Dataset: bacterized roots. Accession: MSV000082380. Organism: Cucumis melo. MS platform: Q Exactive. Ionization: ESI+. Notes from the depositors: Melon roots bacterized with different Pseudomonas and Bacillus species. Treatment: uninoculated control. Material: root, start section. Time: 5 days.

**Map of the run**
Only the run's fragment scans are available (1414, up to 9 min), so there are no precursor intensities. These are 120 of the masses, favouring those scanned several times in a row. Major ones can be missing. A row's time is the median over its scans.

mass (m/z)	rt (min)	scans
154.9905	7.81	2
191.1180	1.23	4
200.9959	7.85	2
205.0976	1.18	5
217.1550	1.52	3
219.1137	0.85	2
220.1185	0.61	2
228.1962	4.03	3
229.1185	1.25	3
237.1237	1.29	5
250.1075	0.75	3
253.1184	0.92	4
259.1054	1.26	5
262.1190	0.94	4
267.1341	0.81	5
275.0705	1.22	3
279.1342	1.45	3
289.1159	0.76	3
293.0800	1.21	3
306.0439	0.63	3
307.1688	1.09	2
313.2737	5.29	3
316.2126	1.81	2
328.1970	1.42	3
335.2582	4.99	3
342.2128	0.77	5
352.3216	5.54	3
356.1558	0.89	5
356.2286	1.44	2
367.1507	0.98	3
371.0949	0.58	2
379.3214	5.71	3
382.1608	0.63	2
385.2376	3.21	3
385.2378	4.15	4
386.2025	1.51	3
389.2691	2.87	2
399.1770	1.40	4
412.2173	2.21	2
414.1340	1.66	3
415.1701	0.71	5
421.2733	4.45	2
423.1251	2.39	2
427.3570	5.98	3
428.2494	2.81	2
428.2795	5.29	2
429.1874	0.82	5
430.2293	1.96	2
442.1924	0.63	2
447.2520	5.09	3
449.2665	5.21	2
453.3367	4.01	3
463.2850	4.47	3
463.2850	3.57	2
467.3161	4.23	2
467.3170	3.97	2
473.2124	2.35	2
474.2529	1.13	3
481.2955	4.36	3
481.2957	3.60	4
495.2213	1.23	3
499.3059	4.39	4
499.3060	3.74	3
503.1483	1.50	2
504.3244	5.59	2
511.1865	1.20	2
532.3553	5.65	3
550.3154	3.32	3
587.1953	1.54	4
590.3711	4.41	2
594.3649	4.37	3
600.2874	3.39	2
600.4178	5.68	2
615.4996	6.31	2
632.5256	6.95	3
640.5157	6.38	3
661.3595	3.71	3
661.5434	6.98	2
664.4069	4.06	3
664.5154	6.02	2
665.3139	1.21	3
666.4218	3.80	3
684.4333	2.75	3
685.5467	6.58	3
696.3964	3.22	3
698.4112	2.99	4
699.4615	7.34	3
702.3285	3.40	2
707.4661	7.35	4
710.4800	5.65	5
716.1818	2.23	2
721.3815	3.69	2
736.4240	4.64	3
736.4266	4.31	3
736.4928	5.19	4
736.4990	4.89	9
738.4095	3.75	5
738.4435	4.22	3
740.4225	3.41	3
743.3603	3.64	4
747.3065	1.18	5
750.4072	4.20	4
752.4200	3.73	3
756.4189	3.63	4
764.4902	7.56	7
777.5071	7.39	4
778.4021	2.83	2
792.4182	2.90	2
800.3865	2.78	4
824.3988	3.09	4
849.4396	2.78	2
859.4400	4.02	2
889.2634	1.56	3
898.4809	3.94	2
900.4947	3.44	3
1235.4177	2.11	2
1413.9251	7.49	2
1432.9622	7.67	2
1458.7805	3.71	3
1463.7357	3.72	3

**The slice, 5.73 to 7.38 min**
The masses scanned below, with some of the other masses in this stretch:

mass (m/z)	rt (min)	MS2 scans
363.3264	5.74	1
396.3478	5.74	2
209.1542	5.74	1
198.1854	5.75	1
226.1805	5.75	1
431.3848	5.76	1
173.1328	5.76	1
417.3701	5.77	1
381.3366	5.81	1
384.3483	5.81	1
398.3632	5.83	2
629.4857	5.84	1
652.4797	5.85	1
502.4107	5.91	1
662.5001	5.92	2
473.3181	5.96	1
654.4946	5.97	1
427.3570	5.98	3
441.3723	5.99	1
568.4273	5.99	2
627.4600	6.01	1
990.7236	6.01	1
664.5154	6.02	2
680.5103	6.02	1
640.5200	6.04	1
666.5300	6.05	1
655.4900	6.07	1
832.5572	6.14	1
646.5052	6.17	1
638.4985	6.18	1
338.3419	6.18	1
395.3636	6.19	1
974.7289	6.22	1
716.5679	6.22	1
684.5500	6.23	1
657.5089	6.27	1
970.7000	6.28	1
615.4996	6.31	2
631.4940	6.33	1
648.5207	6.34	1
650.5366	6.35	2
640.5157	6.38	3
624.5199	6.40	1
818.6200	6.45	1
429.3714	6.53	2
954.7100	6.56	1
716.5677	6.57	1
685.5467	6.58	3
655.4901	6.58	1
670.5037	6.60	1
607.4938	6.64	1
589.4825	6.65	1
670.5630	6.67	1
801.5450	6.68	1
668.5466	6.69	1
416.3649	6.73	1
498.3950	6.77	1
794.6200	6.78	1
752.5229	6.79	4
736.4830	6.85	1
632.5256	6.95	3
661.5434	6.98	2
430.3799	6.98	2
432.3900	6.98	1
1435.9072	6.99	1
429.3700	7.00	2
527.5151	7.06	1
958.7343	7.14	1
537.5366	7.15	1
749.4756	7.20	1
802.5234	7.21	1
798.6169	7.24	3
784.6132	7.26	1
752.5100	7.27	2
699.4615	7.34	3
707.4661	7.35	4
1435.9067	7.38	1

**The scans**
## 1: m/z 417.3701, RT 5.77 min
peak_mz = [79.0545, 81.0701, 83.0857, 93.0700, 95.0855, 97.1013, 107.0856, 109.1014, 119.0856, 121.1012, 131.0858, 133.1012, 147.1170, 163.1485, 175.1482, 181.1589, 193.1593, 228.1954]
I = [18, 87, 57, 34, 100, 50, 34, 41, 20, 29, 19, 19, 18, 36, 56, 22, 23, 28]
Small ions: 163.1485 C12H19+, 147.1170 C11H15+, 133.1012 C10H13+, 131.0858 C10H11+, 119.0856 C9H11+, 109.1014 C8H13+, 107.0856 C8H11+, 97.1013 C7H13+, 95.0855 C7H11+, 93.0700 C7H9+, 83.0857 C6H11+, 81.0701 C6H9+, 79.0545 C6H7+. Ranked ion formulas (unconfirmed): C23H49N2O4+, score 0.25. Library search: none.

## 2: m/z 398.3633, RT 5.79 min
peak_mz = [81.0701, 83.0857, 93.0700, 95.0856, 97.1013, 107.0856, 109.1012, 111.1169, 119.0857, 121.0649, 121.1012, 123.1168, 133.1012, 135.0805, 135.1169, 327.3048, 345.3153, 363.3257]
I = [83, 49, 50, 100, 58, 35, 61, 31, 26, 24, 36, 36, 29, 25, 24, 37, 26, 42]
Ion formula probably C24H48NO3+. Another ion of the same compound would help confirm this. Confidence 0.86.
Peaks: 81.0701 C6H9+; 83.0857 C6H11+; 93.0700 C7H9+; 95.0856 C7H11+; 97.1013 C7H13+; 107.0856 C8H11+; 109.1012 C8H13+; 111.1169 C8H15+; 119.0857 C9H11+; 121.0649 C8H9O+; 123.1168 C9H15+; 133.1012 C10H13+; 135.0805 C9H11O+; 135.1169 C10H15+; 327.3048 C24H39+; 345.3153 C24H41O+ (loss of 2 H2O + NH3); 363.3257 C24H43O2+ (loss of H2O + NH3)

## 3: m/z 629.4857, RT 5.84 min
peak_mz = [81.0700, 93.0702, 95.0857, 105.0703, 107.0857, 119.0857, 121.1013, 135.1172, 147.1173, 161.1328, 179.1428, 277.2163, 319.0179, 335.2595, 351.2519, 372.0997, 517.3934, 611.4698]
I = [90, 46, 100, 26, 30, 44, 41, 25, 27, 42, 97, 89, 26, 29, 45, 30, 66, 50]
Small ions: 161.1328 C12H17+, 147.1173 C11H15+, 135.1172 C10H15+, 119.0857 C9H11+, 107.0857 C8H11+, 105.0703 C8H9+, 95.0857 C7H11+, 93.0702 C7H9+, 81.0700 C6H9+. Formula: undetermined. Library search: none.

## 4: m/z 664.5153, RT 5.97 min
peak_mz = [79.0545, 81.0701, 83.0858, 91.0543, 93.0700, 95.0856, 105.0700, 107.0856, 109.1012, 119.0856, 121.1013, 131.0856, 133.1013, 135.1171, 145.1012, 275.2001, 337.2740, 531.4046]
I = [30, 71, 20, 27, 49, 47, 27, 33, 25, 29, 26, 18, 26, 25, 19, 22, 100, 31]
Ion formula probably C39H70NO7+.
Peaks: 79.0545 C6H7+; 81.0701 C6H9+; 83.0858 C6H11+; 91.0543 C7H7+; 93.0700 C7H9+; 95.0856 C7H11+; 105.0700 C8H9+; 107.0856 C8H11+; 109.1012 C8H13+; 119.0856 C9H11+; 131.0856 C10H11+; 133.1013 C10H13+; 135.1171 C10H15+; 145.1012 C11H13+; 275.2001 C18H27O2+; 337.2740 C21H37O3+; 531.4046 C33H55O5+

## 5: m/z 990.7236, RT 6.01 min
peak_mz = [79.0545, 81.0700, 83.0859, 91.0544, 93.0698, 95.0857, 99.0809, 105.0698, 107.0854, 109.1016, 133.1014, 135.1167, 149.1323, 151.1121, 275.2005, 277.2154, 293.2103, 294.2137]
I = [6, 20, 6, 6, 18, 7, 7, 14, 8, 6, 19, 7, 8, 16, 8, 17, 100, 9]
Small ions: 151.1121 C10H15O+, 149.1323 C11H17+, 135.1167 C10H15+, 133.1014 C10H13+, 109.1016 C8H13+, 107.0854 C8H11+, 105.0698 C8H9+, 99.0809 C6H11O+, 95.0857 C7H11+, 93.0698 C7H9+, 91.0544 C7H7+, 83.0859 C6H11+, 81.0700 C6H9+, 79.0545 C6H7+. Formula: undetermined. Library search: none.

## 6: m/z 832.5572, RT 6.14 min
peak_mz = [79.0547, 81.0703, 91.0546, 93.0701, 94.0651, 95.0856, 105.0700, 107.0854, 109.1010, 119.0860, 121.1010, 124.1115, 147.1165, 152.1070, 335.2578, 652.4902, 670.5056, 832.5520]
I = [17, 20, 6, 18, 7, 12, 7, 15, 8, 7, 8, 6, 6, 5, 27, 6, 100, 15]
Losses from the precursor: C6H10O5 to 670.5056. Small ions: 152.1070 C9H14NO+, 147.1165 C11H15+, 124.1115 C8H14N+, 119.0860 C9H11+, 109.1010 C8H13+, 107.0854 C8H11+, 105.0700 C8H9+, 95.0856 C7H11+, 94.0651 C6H8N+, 93.0701 C7H9+, 91.0546 C7H7+, 81.0703 C6H9+, 79.0547 C6H7+. Formula: undetermined. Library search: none.

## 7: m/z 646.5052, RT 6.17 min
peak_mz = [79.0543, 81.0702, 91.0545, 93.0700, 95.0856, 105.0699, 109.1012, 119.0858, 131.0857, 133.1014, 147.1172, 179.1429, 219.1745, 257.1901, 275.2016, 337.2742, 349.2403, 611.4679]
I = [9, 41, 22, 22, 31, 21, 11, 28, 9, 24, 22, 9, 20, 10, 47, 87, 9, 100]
Ion formula probably C39H68NO6+.
Peaks: 79.0543 C6H7+; 81.0702 C6H9+; 91.0545 C7H7+; 93.0700 C7H9+; 95.0856 C7H11+; 105.0699 C8H9+; 109.1012 C8H13+; 119.0858 C9H11+; 131.0857 C10H11+; 133.1014 C10H13+; 147.1172 C11H15+; 179.1429 C12H19O+; 219.1745 C15H23O+; 257.1901 C18H25O+; 275.2016 C18H27O2+; 337.2742 C21H37O3+; 611.4679 C39H63O5+ (loss of H2O + NH3)

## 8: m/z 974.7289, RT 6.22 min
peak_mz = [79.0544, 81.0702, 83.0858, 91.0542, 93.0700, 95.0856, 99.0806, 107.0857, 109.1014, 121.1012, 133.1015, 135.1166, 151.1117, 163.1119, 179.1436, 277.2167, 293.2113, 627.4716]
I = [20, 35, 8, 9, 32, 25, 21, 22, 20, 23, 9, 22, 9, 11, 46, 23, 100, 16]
Ion formula probably C57H100NO11+. Another ion of the same compound would help confirm this. Confidence 0.53.
Peaks: 79.0544 C6H7+; 81.0702 C6H9+; 83.0858 C6H11+; 91.0542 C7H7+; 93.0700 C7H9+; 95.0856 C7H11+; 99.0806 C6H11O+; 107.0857 C8H11+; 109.1014 C8H13+; 133.1015 C10H13+; 135.1166 C10H15+; 151.1117 C10H15O+; 163.1119 C11H15O+; 179.1436 C12H19O+; 277.2167 C18H29O2+; 293.2113 C18H29O3+; 627.4716 C35H65NO8+•

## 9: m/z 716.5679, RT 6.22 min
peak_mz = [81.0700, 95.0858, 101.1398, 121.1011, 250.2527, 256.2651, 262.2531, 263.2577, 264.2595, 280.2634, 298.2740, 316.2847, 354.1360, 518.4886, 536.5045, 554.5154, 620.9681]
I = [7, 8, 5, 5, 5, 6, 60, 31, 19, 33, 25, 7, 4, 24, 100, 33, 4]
Tentatively the lipid HexCer 34:1;O3 (C40H77NO9, [M+H]+). Confidence 0.50.
Peaks: 81.0700 C6H9+; 95.0858 C7H11+; 250.2527 C17H32N+; 262.2531 C18H32N+; 280.2634 C18H34NO+; 298.2740 C18H36NO2+; 316.2847 C18H38NO3+; 536.5045 C34H66NO3+; 554.5154 C34H68NO4+

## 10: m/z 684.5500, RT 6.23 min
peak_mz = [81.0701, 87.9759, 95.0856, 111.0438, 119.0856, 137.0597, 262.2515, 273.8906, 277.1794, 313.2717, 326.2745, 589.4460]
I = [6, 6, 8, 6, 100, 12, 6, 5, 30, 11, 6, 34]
Small ions: 119.0856 C9H11+, 95.0856 C7H11+, 81.0701 C6H9+. Formula: undetermined. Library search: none.

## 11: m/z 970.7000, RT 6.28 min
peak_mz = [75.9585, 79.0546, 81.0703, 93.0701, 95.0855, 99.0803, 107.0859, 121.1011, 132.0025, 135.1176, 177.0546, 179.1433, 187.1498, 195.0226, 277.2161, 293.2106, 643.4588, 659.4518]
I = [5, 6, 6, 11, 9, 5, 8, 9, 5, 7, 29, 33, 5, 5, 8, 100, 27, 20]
Small ions: 135.1176 C10H15+, 107.0859 C8H11+, 99.0803 C6H11O+, 95.0855 C7H11+, 93.0701 C7H9+, 81.0703 C6H9+, 79.0546 C6H7+. Formula: undetermined. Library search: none.

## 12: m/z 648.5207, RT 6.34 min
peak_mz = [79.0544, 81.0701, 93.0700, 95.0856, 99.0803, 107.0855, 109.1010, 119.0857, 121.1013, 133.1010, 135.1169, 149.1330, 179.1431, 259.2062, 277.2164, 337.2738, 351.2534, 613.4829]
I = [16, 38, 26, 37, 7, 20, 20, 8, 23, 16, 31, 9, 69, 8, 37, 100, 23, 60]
Ion formula probably C39H70NO6+.
Peaks: 79.0544 C6H7+; 81.0701 C6H9+; 93.0700 C7H9+; 95.0856 C7H11+; 99.0803 C6H11O+; 107.0855 C8H11+; 109.1010 C8H13+; 119.0857 C9H11+; 133.1010 C10H13+; 135.1169 C10H15+; 149.1330 C11H17+; 179.1431 C12H19O+; 259.2062 C18H27O+; 277.2164 C18H29O2+; 337.2738 C21H37O3+; 351.2534 C21H35O4+; 613.4829 C39H65O5+ (loss of H2O + NH3)

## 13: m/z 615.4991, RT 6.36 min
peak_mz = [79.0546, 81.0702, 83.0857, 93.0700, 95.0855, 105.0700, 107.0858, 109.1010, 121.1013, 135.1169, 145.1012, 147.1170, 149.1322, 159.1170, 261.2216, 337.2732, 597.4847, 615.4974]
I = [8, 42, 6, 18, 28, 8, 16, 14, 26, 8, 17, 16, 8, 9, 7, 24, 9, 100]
The ion is C39H67O5+. Confidence 0.99. Class: Glycerolipids.
Peaks: 79.0546 C6H7+; 81.0702 C6H9+; 83.0857 C6H11+; 93.0700 C7H9+; 95.0855 C7H11+; 105.0700 C8H9+; 107.0858 C8H11+; 109.1010 C8H13+; 135.1169 C10H15+; 145.1012 C11H13+; 147.1170 C11H15+; 149.1322 C11H17+; 159.1170 C12H15+; 261.2216 C18H29O+; 337.2732 C21H37O3+; 615.4974 precursor

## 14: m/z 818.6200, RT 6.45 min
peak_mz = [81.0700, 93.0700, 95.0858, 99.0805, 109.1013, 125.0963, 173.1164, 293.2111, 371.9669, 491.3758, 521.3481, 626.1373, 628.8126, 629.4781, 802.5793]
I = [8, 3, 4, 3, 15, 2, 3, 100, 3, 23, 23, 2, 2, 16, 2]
Small ions: 109.1013 C8H13+, 81.0700 C6H9+. Formula: undetermined. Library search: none.

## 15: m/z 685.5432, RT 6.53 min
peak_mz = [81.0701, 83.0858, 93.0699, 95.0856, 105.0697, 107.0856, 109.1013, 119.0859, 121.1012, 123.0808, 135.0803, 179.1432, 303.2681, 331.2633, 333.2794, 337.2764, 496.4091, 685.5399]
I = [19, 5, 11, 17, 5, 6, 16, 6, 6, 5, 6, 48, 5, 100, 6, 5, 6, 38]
Small ions: 135.0803 C9H11O+, 123.0808 C8H11O+, 119.0859 C9H11+, 109.1013 C8H13+, 107.0856 C8H11+, 95.0856 C7H11+, 93.0699 C7H9+, 81.0701 C6H9+. Formula: undetermined. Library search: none.

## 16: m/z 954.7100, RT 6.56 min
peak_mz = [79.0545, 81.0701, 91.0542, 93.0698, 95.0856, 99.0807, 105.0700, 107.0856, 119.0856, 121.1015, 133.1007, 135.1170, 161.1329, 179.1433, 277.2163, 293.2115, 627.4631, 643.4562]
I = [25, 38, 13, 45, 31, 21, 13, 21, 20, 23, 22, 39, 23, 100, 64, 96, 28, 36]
Small ions: 161.1329 C12H17+, 135.1170 C10H15+, 133.1007 C10H13+, 119.0856 C9H11+, 107.0856 C8H11+, 105.0700 C8H9+, 99.0807 C6H11O+, 95.0856 C7H11+, 93.0698 C7H9+, 91.0542 C7H7+, 81.0701 C6H9+, 79.0545 C6H7+. Formula: undetermined. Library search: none.

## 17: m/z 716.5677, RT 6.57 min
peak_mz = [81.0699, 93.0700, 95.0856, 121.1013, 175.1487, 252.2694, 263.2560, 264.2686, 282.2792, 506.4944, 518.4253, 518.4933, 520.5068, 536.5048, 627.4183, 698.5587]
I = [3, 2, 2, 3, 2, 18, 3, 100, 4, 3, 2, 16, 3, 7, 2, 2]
Likely the lipid HexCer 34:1;O3 (C40H77NO9, [M+H]+). Confidence 0.71.
Peaks: 252.2694 C17H34N+; 264.2686 C18H34N+; 282.2792 C18H36NO+; 518.4933 C34H64NO2+; 536.5048 C34H66NO3+

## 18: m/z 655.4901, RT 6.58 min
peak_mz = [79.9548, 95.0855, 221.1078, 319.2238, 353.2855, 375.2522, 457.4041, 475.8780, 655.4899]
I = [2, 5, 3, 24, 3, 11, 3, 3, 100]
Ion C39H68NaO6+, likely [M+Na]+ of C39H68O6; structure open. Confidence 0.71.
Peaks: 95.0855 C7H11+; 319.2238 C18H32NaO3+; 353.2855 C25H37O+; 457.4041 C31H53O2+; 655.4899 precursor

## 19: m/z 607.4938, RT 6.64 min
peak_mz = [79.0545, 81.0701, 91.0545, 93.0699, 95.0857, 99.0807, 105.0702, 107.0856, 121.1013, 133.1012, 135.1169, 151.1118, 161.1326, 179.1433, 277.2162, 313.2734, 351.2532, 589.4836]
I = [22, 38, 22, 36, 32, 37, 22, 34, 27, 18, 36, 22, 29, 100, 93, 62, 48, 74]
Ion formula probably C37H67O6+.
Peaks: 79.0545 C6H7+; 81.0701 C6H9+; 91.0545 C7H7+; 93.0699 C7H9+; 95.0857 C7H11+; 99.0807 C6H11O+; 105.0702 C8H9+; 107.0856 C8H11+; 133.1012 C10H13+; 135.1169 C10H15+; 151.1118 C10H15O+; 161.1326 C12H17+; 179.1433 C12H19O+; 277.2162 C18H29O2+; 313.2734 C19H37O3+; 351.2532 C21H35O4+; 589.4836 C37H65O5+ (loss of H2O)

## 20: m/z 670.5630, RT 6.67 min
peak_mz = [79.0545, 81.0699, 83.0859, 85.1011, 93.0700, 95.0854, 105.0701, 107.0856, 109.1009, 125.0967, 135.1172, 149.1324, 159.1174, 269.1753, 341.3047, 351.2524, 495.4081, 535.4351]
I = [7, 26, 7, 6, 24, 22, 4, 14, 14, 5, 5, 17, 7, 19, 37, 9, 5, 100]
The ion is C39H76NO7+. Confidence 0.95. Class: Glycerolipids.
Peaks: 79.0545 C6H7+; 81.0699 C6H9+; 83.0859 C6H11+; 85.1011 C6H13+; 93.0700 C7H9+; 95.0854 C7H11+; 105.0701 C8H9+; 107.0856 C8H11+; 109.1009 C8H13+; 125.0967 C8H13O+; 135.1172 C10H15+; 149.1324 C11H17+; 159.1174 C12H15+; 269.1753 C15H25O4+; 341.3047 C21H41O3+; 351.2524 C21H35O4+

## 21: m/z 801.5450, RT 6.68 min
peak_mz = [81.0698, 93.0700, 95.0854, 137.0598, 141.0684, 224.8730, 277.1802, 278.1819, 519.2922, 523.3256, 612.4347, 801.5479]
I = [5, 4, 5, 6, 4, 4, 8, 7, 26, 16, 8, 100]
Small ions: 95.0854 C7H11+, 93.0700 C7H9+, 81.0698 C6H9+. Formula: undetermined. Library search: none.

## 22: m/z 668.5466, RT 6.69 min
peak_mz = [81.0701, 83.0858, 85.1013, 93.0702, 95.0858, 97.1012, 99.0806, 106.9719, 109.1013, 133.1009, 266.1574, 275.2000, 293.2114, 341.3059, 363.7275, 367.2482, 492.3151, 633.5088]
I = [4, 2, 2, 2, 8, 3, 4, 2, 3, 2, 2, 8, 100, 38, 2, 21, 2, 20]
Ion C39H74NO7+, likely [M+NH4]+ of C39H70O7; structure open. Confidence 0.94. Class: Glycerolipids.
Peaks: 95.0858 C7H11+; 275.2000 C18H27O2+; 293.2114 C18H29O3+; 341.3059 C21H41O3+; 367.2482 C21H35O5+; 633.5088 C39H69O6+ (loss of H2O + NH3)

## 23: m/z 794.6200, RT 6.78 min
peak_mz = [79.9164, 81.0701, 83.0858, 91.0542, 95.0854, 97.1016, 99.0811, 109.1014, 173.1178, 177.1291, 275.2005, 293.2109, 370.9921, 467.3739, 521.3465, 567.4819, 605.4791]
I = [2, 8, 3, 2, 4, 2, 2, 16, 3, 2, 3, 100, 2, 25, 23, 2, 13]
Small ions: 109.1014 C8H13+, 81.0701 C6H9+. Formula: undetermined. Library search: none.

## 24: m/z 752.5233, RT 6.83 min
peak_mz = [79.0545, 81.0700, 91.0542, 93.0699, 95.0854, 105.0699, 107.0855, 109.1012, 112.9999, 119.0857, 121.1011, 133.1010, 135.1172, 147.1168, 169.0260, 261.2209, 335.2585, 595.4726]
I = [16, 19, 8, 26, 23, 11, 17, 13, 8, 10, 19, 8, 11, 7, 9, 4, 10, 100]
Tentatively CCC=CCC=CCC=CCC=CCCCCC(=O)OC(COC(=O)CCCCCCCC=CCC=CCCCCCC)COP(=O)(O)OCC or a related isomer (C42H71O8P, [M+NH4]+). Confidence 0.52.
Peaks: 79.0545 C6H7+; 81.0700 C6H9+; 91.0542 C7H7+; 93.0699 C7H9+; 95.0854 C7H11+; 105.0699 C8H9+; 107.0855 C8H11+; 109.1012 C8H13+; 112.9999 CH6O4P+; 119.0857 C9H11+; 133.1010 C10H13+; 135.1172 C10H15+; 147.1168 C11H15+; 169.0260 C4H10O5P+; 335.2585 C21H35O3+

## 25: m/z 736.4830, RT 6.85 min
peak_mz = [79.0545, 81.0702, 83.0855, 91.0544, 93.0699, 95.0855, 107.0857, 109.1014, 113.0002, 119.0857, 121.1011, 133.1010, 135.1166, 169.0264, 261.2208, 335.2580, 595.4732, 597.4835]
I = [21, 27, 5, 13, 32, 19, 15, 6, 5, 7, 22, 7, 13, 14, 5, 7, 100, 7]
Small ions: 135.1166 C10H15+, 133.1010 C10H13+, 119.0857 C9H11+, 109.1014 C8H13+, 107.0857 C8H11+, 95.0855 C7H11+, 93.0699 C7H9+, 91.0544 C7H7+, 81.0702 C6H9+, 79.0545 C6H7+. Formula: undetermined. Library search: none.

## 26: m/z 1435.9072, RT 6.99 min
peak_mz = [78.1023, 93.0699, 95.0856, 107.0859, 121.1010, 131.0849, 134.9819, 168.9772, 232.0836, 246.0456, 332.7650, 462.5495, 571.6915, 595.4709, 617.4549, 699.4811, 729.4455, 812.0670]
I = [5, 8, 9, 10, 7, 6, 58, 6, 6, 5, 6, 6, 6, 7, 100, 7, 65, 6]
Ion formula probably C80H134NaO16P2+. Another ion of the same compound would help confirm this. Much of the strong signal is not assigned to this ion.

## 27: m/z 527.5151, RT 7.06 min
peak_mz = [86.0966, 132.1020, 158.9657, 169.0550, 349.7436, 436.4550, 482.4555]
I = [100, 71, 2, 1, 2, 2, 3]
Ranked ion formulas (unconfirmed): C32H67N2O3+, score 0.86. Top candidate: [M+H]+ of C32H66N2O3. If C32H67N2O3+: fragments: 132.1020 C6H14NO2+, 86.0966 C5H12N+. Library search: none.

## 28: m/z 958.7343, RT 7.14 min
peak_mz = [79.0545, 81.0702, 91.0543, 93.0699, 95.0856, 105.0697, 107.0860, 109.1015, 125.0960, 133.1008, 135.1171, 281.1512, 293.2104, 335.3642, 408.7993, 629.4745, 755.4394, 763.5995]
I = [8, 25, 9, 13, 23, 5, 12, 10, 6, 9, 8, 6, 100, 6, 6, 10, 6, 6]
Small ions: 135.1171 C10H15+, 133.1008 C10H13+, 125.0960 C8H13O+, 109.1015 C8H13+, 107.0860 C8H11+, 105.0697 C8H9+, 95.0856 C7H11+, 93.0699 C7H9+, 91.0543 C7H7+, 81.0702 C6H9+, 79.0545 C6H7+. Formula: undetermined. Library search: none.

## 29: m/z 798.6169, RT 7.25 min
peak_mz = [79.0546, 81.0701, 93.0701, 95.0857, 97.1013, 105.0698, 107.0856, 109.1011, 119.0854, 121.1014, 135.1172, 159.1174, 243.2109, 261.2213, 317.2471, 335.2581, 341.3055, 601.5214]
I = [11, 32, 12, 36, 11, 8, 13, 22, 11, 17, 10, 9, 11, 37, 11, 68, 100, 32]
Small ions: 159.1174 C12H15+, 135.1172 C10H15+, 119.0854 C9H11+, 109.1011 C8H13+, 107.0856 C8H11+, 105.0698 C8H9+, 97.1013 C7H13+, 95.0857 C7H11+, 93.0701 C7H9+, 81.0701 C6H9+, 79.0546 C6H7+. Formula: undetermined. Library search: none.

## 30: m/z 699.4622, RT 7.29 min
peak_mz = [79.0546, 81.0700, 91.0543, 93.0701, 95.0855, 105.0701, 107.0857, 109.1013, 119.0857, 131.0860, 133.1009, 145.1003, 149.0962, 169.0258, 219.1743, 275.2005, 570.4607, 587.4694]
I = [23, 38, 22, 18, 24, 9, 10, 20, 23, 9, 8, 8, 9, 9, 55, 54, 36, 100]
Small ions: 149.0962 C10H13O+, 133.1009 C10H13+, 131.0860 C10H11+, 119.0857 C9H11+, 109.1013 C8H13+, 107.0857 C8H11+, 105.0701 C8H9+, 95.0855 C7H11+, 93.0701 C7H9+, 91.0543 C7H7+, 81.0700 C6H9+, 79.0546 C6H7+. Possible markers: 91.0543 (benzyl or tropylium). Formula: undetermined. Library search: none.

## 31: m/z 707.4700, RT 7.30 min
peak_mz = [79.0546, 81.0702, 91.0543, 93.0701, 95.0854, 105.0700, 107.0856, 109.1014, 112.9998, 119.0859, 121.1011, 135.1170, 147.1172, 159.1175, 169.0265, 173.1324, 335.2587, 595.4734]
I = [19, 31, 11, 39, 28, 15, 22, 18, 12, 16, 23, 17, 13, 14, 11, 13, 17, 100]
Ion C40H68O8P+, likely [M+H]+ of C40H67O8P; structure open. Confidence 0.86.
Peaks: 79.0546 C6H7+; 81.0702 C6H9+; 91.0543 C7H7+; 93.0701 C7H9+; 95.0854 C7H11+; 105.0700 C8H9+; 107.0856 C8H11+; 109.1014 C8H13+; 112.9998 CH6O4P+; 119.0859 C9H11+; 135.1170 C10H15+; 147.1172 C11H15+; 159.1175 C12H15+; 169.0265 C4H10O5P+; 173.1324 C13H17+; 335.2587 C21H35O3+; 595.4734 C39H63O4+

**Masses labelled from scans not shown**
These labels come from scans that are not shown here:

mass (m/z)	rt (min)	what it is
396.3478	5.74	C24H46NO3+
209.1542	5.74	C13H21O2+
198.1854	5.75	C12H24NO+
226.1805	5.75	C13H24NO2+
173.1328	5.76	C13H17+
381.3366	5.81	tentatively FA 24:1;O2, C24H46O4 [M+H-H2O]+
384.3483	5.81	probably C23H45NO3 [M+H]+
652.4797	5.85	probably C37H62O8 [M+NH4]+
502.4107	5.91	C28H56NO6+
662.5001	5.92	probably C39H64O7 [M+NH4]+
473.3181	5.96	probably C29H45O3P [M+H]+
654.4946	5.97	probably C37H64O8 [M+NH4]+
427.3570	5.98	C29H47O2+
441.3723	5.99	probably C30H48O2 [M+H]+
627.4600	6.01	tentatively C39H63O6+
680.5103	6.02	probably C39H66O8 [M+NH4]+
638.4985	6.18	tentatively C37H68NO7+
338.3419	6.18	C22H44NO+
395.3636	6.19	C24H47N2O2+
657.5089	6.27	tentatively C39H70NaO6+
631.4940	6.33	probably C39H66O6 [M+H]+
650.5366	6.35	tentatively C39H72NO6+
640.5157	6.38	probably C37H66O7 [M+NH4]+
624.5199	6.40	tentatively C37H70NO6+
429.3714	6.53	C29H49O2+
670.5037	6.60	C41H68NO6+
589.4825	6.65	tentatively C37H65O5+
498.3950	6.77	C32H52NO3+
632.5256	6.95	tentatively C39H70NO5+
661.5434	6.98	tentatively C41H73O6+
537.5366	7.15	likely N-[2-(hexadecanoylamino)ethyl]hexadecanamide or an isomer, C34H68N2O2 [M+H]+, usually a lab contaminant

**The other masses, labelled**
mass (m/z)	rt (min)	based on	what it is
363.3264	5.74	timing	probably [M+H-2H2O]+ of the molecule that gives 381.3366 (tentatively FA 24:1;O2)
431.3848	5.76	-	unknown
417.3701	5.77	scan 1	unknown
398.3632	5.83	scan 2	tentatively C24H48NO3+
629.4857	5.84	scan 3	unknown
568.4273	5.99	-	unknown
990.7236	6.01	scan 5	unknown
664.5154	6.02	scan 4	tentatively C39H70NO7+
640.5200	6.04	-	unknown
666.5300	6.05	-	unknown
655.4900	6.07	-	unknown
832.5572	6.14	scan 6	unknown
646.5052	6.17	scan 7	tentatively C39H68NO6+
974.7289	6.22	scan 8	tentatively C57H100NO11+
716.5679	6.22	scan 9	tentatively HexCer 34:1;O3, C40H77NO9 [M+H]+
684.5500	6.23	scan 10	unknown
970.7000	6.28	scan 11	unknown
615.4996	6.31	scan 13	C39H67O5+
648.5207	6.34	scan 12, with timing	probably [M+NH4]+ of the molecule that gives 631.4940 (C39H66O6)
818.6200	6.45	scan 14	unknown
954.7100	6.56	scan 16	unknown
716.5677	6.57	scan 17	likely HexCer 34:1;O3, C40H77NO9 [M+H]+
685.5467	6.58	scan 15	unknown
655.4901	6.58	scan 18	probably C39H68O6 [M+Na]+
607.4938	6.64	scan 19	tentatively C37H67O6+
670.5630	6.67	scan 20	C39H76NO7+
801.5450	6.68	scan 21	unknown
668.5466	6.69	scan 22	probably C39H70O7 [M+NH4]+
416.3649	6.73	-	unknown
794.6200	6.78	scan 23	unknown
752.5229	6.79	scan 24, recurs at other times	tentatively CCC=CCC=CCC=CCC=CCCCCC(=O)OC(COC(=O)CCCCCCCC=CCC=CCCCCCC)COP(=O)(O)OCC or an isomer, C42H71O8P [M+NH4]+ (perhaps background, or a peak's tail)
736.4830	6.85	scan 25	unknown
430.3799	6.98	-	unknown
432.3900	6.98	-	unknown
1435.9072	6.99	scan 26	tentatively C80H134NaO16P2+ (the spectrum may be mixed)
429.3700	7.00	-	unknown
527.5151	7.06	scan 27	unknown
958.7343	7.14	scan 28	unknown
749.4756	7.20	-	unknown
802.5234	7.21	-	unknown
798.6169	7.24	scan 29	unknown
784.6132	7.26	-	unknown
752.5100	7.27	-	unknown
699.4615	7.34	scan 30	unknown
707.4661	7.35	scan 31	probably C40H67O8P [M+H]+
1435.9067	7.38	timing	probably [2M+Na]+ of the molecule that gives 707.4661 (C40H67O8P)

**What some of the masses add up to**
- At 5.81 min, 2 masses probably come from one molecule, tentatively FA 24:1;O2 (C24H46O4): 381.3366 [M+H-H2O]+ and 363.3264 [M+H-2H2O]+.
- At 6.33 min, 2 masses probably come from one molecule, C39H66O6: 631.4940 [M+H]+ and 648.5207 [M+NH4]+.
- At 7.35 min, 2 masses probably come from one molecule, C40H67O8P: 707.4661 [M+H]+ and 1435.9067 [2M+Na]+.